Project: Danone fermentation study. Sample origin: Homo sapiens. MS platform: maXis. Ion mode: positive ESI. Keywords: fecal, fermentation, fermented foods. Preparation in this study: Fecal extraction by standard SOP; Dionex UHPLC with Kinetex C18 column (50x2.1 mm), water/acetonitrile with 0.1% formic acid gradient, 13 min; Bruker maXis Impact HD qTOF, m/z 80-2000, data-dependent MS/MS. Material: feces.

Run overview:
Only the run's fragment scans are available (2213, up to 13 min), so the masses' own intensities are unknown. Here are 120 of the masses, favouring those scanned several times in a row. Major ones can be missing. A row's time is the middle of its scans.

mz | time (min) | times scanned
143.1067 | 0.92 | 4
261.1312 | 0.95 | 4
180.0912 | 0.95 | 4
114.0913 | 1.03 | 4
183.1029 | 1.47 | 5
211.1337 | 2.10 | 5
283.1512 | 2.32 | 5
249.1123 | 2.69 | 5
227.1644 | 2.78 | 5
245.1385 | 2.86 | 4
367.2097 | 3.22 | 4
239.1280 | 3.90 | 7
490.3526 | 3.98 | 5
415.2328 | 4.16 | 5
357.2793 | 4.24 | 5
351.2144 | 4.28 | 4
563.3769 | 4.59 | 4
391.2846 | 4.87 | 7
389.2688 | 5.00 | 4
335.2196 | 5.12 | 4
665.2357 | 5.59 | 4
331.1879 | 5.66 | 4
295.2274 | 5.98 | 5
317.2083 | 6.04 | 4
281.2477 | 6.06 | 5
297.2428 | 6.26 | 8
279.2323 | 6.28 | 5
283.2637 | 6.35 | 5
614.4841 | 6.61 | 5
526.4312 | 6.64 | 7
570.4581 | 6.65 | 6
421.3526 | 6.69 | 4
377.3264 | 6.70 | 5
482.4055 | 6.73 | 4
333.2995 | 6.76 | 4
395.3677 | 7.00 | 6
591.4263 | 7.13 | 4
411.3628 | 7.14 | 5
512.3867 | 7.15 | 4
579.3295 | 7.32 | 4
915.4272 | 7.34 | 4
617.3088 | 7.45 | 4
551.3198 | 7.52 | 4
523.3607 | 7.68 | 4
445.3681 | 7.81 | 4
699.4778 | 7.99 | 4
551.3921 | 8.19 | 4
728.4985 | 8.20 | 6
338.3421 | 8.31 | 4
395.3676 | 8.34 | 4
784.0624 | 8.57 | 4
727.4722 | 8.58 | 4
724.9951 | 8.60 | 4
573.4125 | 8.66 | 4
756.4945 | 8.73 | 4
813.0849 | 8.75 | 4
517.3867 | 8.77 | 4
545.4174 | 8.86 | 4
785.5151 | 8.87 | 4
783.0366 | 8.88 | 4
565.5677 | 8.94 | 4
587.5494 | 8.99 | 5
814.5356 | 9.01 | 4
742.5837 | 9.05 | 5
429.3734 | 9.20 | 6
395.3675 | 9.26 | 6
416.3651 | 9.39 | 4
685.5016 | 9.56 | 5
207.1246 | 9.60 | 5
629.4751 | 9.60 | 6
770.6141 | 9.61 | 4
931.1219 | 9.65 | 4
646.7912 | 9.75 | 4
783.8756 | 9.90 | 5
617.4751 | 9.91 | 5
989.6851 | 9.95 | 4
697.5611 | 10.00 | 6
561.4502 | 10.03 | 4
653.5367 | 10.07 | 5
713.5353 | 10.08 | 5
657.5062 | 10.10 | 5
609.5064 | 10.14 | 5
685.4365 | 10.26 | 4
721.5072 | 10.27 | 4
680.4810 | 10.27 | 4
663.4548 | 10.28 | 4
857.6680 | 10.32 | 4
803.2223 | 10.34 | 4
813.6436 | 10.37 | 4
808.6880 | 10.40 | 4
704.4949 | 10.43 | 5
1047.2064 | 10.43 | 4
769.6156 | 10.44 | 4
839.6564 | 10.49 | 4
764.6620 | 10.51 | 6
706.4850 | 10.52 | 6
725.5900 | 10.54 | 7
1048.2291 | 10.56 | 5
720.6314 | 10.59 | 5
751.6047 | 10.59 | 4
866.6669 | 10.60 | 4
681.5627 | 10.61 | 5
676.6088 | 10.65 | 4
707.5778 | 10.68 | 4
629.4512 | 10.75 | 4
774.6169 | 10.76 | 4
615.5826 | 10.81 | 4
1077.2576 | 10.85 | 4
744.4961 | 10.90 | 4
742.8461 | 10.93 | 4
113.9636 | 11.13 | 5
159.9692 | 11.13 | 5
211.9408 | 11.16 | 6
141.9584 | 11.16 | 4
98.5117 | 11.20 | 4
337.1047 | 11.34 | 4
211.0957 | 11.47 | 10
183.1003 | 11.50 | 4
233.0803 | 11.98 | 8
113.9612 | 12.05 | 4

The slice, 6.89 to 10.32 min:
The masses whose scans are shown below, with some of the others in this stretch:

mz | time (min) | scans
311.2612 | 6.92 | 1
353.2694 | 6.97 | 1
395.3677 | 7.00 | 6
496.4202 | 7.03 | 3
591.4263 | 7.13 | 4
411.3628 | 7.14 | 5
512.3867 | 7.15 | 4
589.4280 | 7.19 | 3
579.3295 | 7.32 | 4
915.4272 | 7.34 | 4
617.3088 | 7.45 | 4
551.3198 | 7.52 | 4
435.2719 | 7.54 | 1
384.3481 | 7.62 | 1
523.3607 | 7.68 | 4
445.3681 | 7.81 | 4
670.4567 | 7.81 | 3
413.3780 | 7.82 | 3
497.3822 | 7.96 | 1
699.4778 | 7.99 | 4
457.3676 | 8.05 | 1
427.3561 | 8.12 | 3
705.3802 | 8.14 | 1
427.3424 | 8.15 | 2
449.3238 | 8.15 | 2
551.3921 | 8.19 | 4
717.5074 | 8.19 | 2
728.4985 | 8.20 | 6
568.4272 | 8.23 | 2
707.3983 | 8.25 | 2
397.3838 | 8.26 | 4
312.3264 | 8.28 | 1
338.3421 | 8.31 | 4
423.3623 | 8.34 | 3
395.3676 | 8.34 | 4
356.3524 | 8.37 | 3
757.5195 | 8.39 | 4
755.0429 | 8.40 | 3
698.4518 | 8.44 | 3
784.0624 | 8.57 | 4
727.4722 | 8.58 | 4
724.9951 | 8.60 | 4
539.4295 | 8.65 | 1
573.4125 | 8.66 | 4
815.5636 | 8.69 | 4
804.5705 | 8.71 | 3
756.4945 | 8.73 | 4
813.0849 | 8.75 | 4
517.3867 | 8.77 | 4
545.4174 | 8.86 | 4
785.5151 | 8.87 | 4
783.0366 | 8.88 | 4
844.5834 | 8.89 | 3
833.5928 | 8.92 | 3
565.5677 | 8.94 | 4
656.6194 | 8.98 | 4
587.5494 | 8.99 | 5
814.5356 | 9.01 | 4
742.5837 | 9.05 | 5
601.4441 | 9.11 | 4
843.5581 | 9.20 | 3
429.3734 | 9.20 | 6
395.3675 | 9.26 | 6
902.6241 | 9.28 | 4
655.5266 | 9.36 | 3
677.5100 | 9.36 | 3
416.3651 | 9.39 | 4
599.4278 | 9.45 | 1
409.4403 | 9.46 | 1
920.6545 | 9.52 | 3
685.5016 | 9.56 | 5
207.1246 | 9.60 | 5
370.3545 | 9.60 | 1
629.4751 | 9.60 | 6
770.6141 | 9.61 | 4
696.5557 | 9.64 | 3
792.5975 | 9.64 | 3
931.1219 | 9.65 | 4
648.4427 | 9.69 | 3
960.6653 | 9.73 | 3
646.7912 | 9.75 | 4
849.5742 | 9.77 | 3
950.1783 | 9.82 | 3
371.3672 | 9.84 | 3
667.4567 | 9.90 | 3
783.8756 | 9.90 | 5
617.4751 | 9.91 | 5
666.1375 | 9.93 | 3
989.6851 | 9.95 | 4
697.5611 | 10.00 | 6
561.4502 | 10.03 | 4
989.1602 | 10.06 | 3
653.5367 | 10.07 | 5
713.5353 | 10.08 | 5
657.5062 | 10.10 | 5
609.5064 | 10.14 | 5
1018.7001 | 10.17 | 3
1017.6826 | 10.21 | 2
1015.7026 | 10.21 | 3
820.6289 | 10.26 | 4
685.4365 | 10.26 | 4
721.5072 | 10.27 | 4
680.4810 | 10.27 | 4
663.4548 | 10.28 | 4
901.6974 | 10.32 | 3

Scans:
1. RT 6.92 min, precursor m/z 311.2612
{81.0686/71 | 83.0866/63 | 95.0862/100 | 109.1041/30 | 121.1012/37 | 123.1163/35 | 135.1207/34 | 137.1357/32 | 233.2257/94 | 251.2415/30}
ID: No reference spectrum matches. No formula scored well. Small ions: 95.0862 C7H11+.

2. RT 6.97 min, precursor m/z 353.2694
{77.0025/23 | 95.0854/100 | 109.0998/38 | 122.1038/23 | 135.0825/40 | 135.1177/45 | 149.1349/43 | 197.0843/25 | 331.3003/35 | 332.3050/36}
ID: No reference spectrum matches. No formula scored well. Small ions: 135.1177 C10H15+, 95.0854 C7H11+.

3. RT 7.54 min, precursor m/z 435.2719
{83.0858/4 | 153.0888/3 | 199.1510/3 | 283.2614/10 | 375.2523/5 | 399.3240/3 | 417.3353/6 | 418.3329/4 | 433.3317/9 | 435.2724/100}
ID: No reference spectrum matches. No formula scored well. Mass differences fit C2H4O2 to 375.2523. Small ions: 83.0858 C6H11+.

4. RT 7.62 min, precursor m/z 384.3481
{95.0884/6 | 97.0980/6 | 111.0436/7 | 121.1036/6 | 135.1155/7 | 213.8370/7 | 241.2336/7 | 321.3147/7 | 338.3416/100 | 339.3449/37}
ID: Composition C23H46NO3+; not identified further. Confidence 0.97.
Peaks:
  111.0436: C6H7O2+
  321.3147: C22H41O+ loss of CH5NO2
  338.3416: C22H44NO+ loss of CH2O2

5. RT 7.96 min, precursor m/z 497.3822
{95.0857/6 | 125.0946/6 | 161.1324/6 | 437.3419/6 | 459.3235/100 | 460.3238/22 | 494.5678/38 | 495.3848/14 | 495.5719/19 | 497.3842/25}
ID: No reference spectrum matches. No formula scored well. Small ions: 161.1324 C12H17+, 95.0857 C7H11+.

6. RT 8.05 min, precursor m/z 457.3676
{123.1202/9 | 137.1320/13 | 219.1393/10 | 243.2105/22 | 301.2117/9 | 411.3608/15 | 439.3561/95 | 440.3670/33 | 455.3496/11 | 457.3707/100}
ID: Composition C30H49O3+; not identified further. Confidence 1.00.
Ranked candidates for C30H48O3 [M+H]+:
  0.07 Polpunonic acid, CC1C(=O)CCC2C1(C)CCC1C2(C)CCC2(C)C3CC(C)(C(=O)O)CCC3(C)CCC12C
  0.04 Katonic acid, CC1(C(=O)O)CCC2(C)CCC3(C)C(=CCC4C5(C)CCC(O)C(C)(C)C5CCC43C)C2C1
  0.04 Masticadienolic acid, CC(=CCCC(C)C1CCC2(C)C3=CCC4C(C)(C)C(O)CCC4(C)C3CCC12C)C(=O)O
  0.85 none of these
Peaks:
  137.1320: C10H17+
  243.2105: C18H27+
  411.3608: C29H47O+ loss of CH2O2
  439.3561: C30H47O2+ loss of H2O
  440.3670: C30H48O2+•
  457.3707: C30H49O3+ (precursor)

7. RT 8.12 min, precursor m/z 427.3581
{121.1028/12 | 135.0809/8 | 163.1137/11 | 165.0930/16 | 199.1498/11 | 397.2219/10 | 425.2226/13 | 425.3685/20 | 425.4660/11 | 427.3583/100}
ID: Ion formula probably C29H47O2+. This scan alone may not settle the call.

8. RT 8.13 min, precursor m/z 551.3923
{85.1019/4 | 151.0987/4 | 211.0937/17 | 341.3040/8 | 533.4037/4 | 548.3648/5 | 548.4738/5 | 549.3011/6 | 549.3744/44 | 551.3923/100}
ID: Ion formula probably C30H56NaO7+. This scan alone may not settle the call.

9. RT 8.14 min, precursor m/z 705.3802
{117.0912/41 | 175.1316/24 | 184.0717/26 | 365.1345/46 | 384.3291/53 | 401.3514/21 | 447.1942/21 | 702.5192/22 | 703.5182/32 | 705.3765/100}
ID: Level 4: C43H49FN4O4 | [M+H]+.
Peaks:
  117.0912: C6H13O2+
  184.0717: C7H10N3O3+
  705.3765: C43H50FN4O4+ (precursor)

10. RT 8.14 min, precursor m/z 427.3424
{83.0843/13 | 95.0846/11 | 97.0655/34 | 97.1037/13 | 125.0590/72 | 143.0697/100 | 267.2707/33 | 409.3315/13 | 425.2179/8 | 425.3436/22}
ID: Ion C25H47O5+, likely [M+H]+ of C25H46O5; structure open. Confidence 0.84.
Peaks:
  95.0846: C7H11+
  97.0655: C6H9O+
  125.0590: C7H9O2+
  143.0697: C7H11O3+
  409.3315: C25H45O4+ loss of H2O

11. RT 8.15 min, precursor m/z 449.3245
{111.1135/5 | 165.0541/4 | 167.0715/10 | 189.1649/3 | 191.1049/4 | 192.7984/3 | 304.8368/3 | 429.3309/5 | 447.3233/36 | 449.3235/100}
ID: Appears at about the same time as scan 10, and together they fit one molecule, C25H46O5, as [M+H]+ there and [M+Na]+ here. So this ion is probably C25H46NaO5+.

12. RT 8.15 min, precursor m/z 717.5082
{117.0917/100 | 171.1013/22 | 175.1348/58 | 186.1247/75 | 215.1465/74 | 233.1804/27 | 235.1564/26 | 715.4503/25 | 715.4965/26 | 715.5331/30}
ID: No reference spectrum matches. No formula scored well. Small ions: 117.0917 C6H13O2+.

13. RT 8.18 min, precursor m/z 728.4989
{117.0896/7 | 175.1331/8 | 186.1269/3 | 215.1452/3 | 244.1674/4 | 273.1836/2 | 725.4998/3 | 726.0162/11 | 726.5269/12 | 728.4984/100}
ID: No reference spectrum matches. No formula scored well.

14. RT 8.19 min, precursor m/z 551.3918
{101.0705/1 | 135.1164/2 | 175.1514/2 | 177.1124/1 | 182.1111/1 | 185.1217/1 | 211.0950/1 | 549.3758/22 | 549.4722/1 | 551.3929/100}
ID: Ion formula probably C30H56NaO7+. This scan alone may not settle the call.

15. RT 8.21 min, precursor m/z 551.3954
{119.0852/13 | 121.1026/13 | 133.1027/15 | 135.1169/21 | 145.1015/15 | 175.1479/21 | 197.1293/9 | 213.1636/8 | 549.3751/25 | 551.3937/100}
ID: Ion formula probably C32H55O7+. This scan alone may not settle the call.

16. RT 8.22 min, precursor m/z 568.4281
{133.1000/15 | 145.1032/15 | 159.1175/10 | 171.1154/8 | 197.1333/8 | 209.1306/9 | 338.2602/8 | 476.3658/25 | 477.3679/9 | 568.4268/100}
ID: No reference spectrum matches. No formula scored well. Small ions: 159.1175 C12H15+.

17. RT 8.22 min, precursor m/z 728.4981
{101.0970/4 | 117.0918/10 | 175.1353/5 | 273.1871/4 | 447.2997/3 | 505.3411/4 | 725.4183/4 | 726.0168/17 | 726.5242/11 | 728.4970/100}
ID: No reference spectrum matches. No formula scored well. Small ions: 117.0918 C6H13O2+, 101.0970 C6H13O+.

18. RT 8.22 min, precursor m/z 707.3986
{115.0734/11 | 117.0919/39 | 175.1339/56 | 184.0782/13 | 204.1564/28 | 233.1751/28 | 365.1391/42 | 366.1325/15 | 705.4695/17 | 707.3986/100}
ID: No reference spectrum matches. No formula scored well. Small ions: 117.0919 C6H13O2+.

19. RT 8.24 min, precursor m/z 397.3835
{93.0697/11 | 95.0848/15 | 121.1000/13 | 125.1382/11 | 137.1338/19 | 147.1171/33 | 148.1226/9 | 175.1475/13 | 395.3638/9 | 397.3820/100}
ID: Ion formula probably C29H49+.

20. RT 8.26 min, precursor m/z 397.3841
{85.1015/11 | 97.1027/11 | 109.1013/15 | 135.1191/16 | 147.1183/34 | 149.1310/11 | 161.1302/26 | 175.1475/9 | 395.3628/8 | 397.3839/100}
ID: Ion formula probably C29H49+.

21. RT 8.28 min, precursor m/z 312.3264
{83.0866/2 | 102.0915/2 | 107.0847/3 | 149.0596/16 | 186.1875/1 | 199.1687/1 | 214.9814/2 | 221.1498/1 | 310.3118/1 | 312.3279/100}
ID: Ion formula probably C20H42NO+. This scan alone may not settle the call.

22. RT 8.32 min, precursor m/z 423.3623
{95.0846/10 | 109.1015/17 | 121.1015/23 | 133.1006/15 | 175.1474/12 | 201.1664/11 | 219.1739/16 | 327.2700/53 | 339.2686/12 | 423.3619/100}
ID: Ion C30H47O+, likely [M+H]+ of C30H46O; structure open. Confidence 0.82.
Peaks:
  95.0846: C7H11+
  109.1015: C8H13+
  121.1015: C9H13+
  133.1006: C10H13+
  175.1474: C13H19+
  219.1739: C15H23O+
  327.2700: C23H35O+ loss of C7H12
  339.2686: C24H35O+ loss of C6H12
  423.3619: C30H47O+ (precursor)

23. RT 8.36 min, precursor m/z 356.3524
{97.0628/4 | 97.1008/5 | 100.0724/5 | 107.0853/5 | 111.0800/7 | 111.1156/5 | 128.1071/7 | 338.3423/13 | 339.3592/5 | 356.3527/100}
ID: Composition C22H46NO2+; not identified further. Confidence 1.00.
Peaks:
  97.1008: C7H13+
  107.0853: C8H11+
  111.0800: C7H11O+
  128.1071: C7H14NO+
  338.3423: C22H44NO+ loss of H2O
  356.3527: C22H46NO2+ (precursor)

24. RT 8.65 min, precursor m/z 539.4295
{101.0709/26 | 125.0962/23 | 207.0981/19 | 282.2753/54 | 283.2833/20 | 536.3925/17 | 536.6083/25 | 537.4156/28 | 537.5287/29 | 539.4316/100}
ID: Ion formula probably C32H59O6+. The call may need more than this one scan. Some main peaks are unassigned, so the spectrum may be mixed.

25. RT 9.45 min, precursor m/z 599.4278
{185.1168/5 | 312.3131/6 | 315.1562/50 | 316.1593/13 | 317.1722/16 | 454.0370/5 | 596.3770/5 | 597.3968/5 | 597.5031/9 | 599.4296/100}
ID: Ion formula probably C35H60NaO6+. Confidence 0.57.
Peaks:
  185.1168: C10H17O3+
  315.1562: C17H24NaO4+
  317.1722: C17H26NaO4+
  599.4296: C35H60NaO6+ (precursor)

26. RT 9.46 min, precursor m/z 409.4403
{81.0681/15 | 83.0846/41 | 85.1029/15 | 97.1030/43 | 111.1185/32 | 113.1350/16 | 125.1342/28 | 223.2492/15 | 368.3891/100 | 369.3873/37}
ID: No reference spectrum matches. No formula scored well. Small ions: 83.0846 C6H11+.

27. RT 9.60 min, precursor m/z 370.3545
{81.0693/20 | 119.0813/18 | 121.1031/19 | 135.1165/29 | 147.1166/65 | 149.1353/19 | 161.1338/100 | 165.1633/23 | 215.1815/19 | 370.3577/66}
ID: Ion formula probably C27H45+. The selected precursor is its M+1 isotope peak.

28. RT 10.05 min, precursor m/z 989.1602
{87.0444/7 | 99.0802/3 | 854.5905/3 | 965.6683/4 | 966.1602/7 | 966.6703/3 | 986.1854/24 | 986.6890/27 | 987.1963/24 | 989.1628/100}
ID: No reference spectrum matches. No formula scored well. Small ions: 87.0444 C4H7O2+.

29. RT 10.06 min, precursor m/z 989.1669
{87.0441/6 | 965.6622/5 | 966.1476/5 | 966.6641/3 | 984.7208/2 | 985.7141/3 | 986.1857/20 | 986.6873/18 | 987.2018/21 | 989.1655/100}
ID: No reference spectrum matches. No formula scored well. Small ions: 87.0441 C4H7O2+.

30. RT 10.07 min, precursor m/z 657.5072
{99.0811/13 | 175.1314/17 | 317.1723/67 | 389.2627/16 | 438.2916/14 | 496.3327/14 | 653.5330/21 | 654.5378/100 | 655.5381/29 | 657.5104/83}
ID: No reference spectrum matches. No formula scored well. Small ions: 99.0811 C6H11O+.

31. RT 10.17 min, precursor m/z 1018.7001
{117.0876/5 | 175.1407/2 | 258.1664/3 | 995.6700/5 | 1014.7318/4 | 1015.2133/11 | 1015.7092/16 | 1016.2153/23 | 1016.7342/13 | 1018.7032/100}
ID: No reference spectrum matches. No formula scored well.

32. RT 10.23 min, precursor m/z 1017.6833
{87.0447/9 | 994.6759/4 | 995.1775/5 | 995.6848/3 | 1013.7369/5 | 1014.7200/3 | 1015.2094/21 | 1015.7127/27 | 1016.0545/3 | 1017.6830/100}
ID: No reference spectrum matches. No formula scored well. Small ions: 87.0447 C4H7O2+.

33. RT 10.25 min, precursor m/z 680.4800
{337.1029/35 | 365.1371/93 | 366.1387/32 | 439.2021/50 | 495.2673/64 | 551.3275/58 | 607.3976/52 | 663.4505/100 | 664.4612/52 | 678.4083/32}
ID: [M+NH4]+ of C42H63O4P, probably Tris(2,4-di-tert-butylphenyl)phosphate, CC(C)(C)c1ccc(OP(=O)(Oc2ccc(C(C)(C)C)cc2C(C)(C)C)Oc2ccc(C(C)(C)C)cc2C(C)(C)C)c(C(C)(C)C)c1.

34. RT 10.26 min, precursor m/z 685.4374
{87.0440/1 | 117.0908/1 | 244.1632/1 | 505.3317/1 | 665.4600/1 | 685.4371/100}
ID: Appears at about the same time as scan 33, and together they fit one molecule, C42H63O4P, as [M+NH4]+ there and [M+Na]+ here. That would make the ion C42H63NaO4P+.

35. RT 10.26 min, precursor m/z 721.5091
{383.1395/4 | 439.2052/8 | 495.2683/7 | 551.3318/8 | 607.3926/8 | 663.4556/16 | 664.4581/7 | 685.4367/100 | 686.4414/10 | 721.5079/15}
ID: Ion formula probably C44H70N2O4P+. This ion alone may not settle the call. Some main peaks are unassigned, so the spectrum may be mixed.

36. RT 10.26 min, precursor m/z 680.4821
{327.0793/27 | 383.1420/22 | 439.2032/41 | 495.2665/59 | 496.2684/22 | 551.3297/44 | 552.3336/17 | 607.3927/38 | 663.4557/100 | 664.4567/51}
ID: [M+NH4]+ of C42H63O4P, probably Tris(2,4-di-tert-butylphenyl)phosphate, CC(C)(C)c1ccc(OP(=O)(Oc2ccc(C(C)(C)C)cc2C(C)(C)C)Oc2ccc(C(C)(C)C)cc2C(C)(C)C)c(C(C)(C)C)c1. Confidence 0.77. Class: Organic phosphoric acids and derivatives.
Ranked candidates for C42H63O4P [M+NH4]+:
  0.77 Tris(2,4-di-tert-butylphenyl)phosphate, CC(C)(C)c1ccc(OP(=O)(Oc2ccc(C(C)(C)C)cc2C(C)(C)C)Oc2ccc(C(C)(C)C)cc2C(C)(C)C)c(C(C)(C)C)c1
  0.23 none of these
Peaks:
  383.1420: C22H24O4P+
  439.2032: C26H32O4P+
  495.2665: C30H40O4P+ loss of C12H27N
  551.3297: C34H48O4P+ loss of C8H19N
  607.3927: C38H56O4P+ loss of C4H11N
  663.4557: C42H64O4P+ loss of NH3

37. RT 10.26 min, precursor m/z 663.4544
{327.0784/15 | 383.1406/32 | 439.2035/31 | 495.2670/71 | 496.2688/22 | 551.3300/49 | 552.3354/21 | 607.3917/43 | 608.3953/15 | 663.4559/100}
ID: Comes out with scan 33, and the two masses fit one molecule, C42H63O4P, as [M+NH4]+ there and [M+H]+ here. Level 2: Tris(2,4-di-tert-butylphenyl)phosphate | C42H63O4P | [M+H]+ | C(C)(C)(C)c1ccc(OP(=O)(Oc2ccc(C(C)(C)C)cc2C(C)(C)C)Oc2ccc(C(C)(C)C)cc2C(C)(C)C)c(C(C)(C)C)c1 No standard was run, so an isomer is possible.
Peaks:
  327.0784: C18H16O4P+
  383.1406: C22H24O4P+
  439.2035: C26H32O4P+
  495.2670: C30H40O4P+ loss of C12H24
  551.3300: C34H48O4P+ loss of C8H16
  607.3917: C38H56O4P+ loss of C4H8
  663.4559: C42H64O4P+ (precursor)

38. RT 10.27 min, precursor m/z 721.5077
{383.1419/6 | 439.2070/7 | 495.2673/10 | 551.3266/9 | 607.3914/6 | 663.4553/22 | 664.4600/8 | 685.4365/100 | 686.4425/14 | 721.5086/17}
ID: Ion formula probably C44H70N2O4P+. This ion alone may not settle the call. Some main peaks are unassigned, so the spectrum may be mixed.

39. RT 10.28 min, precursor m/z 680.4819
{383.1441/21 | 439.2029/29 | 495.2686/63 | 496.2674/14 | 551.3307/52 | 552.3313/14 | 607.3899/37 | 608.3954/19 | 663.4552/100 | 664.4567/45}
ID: [M+NH4]+ of C42H63O4P, probably Tris(2,4-di-tert-butylphenyl)phosphate, CC(C)(C)c1ccc(OP(=O)(Oc2ccc(C(C)(C)C)cc2C(C)(C)C)Oc2ccc(C(C)(C)C)cc2C(C)(C)C)c(C(C)(C)C)c1. Confidence 0.78. Class: Organic phosphoric acids and derivatives.
Ranked candidates for C42H63O4P [M+NH4]+:
  0.78 Tris(2,4-di-tert-butylphenyl)phosphate, CC(C)(C)c1ccc(OP(=O)(Oc2ccc(C(C)(C)C)cc2C(C)(C)C)Oc2ccc(C(C)(C)C)cc2C(C)(C)C)c(C(C)(C)C)c1
  0.22 none of these
Peaks:
  439.2029: C26H32O4P+
  495.2686: C30H40O4P+ loss of C12H27N
  551.3307: C34H48O4P+ loss of C8H19N
  607.3899: C38H56O4P+ loss of C4H11N
  608.3954: C38H57O4P+•
  663.4552: C42H64O4P+ loss of NH3

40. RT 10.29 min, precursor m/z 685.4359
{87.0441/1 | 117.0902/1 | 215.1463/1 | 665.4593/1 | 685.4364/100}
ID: Appears at about the same time as scan 33, and the two masses fit one molecule, C42H63O4P, as [M+NH4]+ there and [M+Na]+ here. That would make the ion C42H63NaO4P+.

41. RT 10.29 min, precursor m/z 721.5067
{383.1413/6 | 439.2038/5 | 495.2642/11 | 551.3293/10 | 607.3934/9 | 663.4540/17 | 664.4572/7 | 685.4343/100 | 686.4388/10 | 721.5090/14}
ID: Ion formula probably C44H70N2O4P+. This ion alone may not settle the call. Some main peaks are unassigned, so the spectrum may be mixed.

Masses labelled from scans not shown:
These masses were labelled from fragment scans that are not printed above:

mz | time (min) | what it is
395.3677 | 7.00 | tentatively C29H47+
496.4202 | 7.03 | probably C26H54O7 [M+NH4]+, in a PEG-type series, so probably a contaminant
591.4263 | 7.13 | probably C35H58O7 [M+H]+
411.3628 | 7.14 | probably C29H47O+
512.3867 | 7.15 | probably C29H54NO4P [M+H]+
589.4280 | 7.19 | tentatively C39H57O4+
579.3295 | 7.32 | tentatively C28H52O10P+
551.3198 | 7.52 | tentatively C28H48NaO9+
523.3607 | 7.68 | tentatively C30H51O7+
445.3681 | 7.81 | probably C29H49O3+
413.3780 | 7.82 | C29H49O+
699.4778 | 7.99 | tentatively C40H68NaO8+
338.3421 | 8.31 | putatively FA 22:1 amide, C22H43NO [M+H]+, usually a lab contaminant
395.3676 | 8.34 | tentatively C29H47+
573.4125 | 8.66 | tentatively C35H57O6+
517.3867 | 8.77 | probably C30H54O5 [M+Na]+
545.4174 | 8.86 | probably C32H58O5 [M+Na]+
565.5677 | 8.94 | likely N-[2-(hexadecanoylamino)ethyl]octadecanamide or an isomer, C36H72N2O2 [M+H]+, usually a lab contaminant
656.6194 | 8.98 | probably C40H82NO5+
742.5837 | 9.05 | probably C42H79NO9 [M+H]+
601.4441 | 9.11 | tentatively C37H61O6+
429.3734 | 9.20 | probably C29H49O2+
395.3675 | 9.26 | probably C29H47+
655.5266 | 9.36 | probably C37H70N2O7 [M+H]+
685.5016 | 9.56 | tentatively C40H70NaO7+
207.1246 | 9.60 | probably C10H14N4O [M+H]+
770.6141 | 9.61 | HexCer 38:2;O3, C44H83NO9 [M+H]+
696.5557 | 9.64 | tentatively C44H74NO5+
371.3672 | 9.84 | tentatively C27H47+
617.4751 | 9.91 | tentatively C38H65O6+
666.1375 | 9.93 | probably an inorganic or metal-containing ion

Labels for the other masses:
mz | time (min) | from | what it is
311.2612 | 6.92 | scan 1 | unknown
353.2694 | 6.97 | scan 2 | unknown
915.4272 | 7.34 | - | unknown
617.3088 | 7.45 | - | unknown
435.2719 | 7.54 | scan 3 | unknown
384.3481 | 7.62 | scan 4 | C23H46NO3+
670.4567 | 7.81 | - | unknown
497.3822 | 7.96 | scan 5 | unknown
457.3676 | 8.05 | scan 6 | C30H49O3+
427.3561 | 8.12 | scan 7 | tentatively C29H47O2+
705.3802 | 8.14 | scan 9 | probably C43H49FN4O4 [M+H]+
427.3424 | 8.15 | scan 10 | probably C25H46O5 [M+H]+
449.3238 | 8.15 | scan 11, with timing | probably [M+Na]+ of the molecule that gives 427.3424 (C25H46O5)
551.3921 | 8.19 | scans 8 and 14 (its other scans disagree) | tentatively C30H56NaO7+
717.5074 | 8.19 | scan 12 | unknown
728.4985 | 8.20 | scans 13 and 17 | unknown
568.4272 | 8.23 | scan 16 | unknown
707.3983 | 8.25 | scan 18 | unknown
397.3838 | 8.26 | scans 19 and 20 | tentatively C29H49+
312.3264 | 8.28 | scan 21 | tentatively C20H42NO+
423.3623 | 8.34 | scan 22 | probably C30H46O [M+H]+
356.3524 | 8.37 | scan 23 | C22H46NO2+
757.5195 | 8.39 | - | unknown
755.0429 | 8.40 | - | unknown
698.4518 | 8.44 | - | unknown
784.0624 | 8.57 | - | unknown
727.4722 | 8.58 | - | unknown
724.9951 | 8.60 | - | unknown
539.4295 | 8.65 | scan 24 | tentatively C32H59O6+ (the spectrum may be mixed)
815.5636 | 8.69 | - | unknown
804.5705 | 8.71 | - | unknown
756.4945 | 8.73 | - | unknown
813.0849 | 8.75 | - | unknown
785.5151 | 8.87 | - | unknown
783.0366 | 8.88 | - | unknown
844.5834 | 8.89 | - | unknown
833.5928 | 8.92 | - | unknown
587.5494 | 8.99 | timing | probably [M+Na]+ of the molecule that gives 565.5677 (likely N-[2-(hexadecanoylamino)ethyl]octadecanamide or an isomer), usually a lab contaminant
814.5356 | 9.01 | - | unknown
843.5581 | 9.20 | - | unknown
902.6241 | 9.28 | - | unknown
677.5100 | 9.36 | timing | probably [M+Na]+ of the molecule that gives 655.5266 (C37H70N2O7)
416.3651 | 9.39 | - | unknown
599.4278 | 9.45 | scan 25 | tentatively C35H60NaO6+
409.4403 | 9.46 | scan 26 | unknown
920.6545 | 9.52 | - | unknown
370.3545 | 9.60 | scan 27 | perhaps an isotope peak of C27H45+
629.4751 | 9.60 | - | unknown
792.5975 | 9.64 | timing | probably [M+Na]+ of the molecule that gives 770.6141 (HexCer 38:2;O3)
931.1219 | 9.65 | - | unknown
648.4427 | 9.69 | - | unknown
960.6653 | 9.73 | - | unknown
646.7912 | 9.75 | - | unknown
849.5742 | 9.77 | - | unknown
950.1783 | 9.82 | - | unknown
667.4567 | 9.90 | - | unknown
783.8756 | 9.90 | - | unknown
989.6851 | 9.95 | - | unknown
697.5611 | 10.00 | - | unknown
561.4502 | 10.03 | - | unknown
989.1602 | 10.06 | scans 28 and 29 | unknown
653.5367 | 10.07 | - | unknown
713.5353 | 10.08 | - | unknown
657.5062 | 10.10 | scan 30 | unknown
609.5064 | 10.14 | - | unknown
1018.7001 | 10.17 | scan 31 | unknown
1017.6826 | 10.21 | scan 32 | unknown
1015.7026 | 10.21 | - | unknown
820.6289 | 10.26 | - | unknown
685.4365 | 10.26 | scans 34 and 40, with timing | probably [M+Na]+ of the molecule that gives 663.4548 (putatively Tris(2,4-di-tert-butylphenyl)phosphate), usually a lab contaminant
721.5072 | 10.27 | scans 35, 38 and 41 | tentatively C44H70N2O4P+ (the spectrum may be mixed)
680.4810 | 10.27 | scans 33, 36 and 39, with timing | probably [M+NH4]+ of the molecule that gives 663.4548 (putatively Tris(2,4-di-tert-butylphenyl)phosphate), usually a lab contaminant
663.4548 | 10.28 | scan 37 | putatively Tris(2,4-di-tert-butylphenyl)phosphate, C42H63O4P [M+H]+, usually a lab contaminant
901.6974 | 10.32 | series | probably a PEG-type polymer or detergent, in a series with steps of C2H4O

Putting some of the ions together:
- At 8.15 min, 2 masses probably come from one molecule, C25H46O5: 427.3424 [M+H]+ and 449.3238 [M+Na]+.
- At 8.94 min, 2 masses probably come from one molecule, likely N-[2-(hexadecanoylamino)ethyl]octadecanamide or an isomer (C36H72N2O2), usually a lab contaminant: 565.5677 [M+H]+ and 587.5494 [M+Na]+.
- At 9.36 min, 2 masses probably come from one molecule, C37H70N2O7: 655.5266 [M+H]+ and 677.5100 [M+Na]+.
- At 9.61 min, 2 masses probably come from one molecule, HexCer 38:2;O3 (C44H83NO9): 770.6141 [M+H]+ and 792.5975 [M+Na]+.
- At 10.28 min, 3 masses probably come from one molecule, putatively Tris(2,4-di-tert-butylphenyl)phosphate (C42H63O4P), usually a lab contaminant: 663.4548 [M+H]+, 685.4365 [M+Na]+ and 680.4810 [M+NH4]+.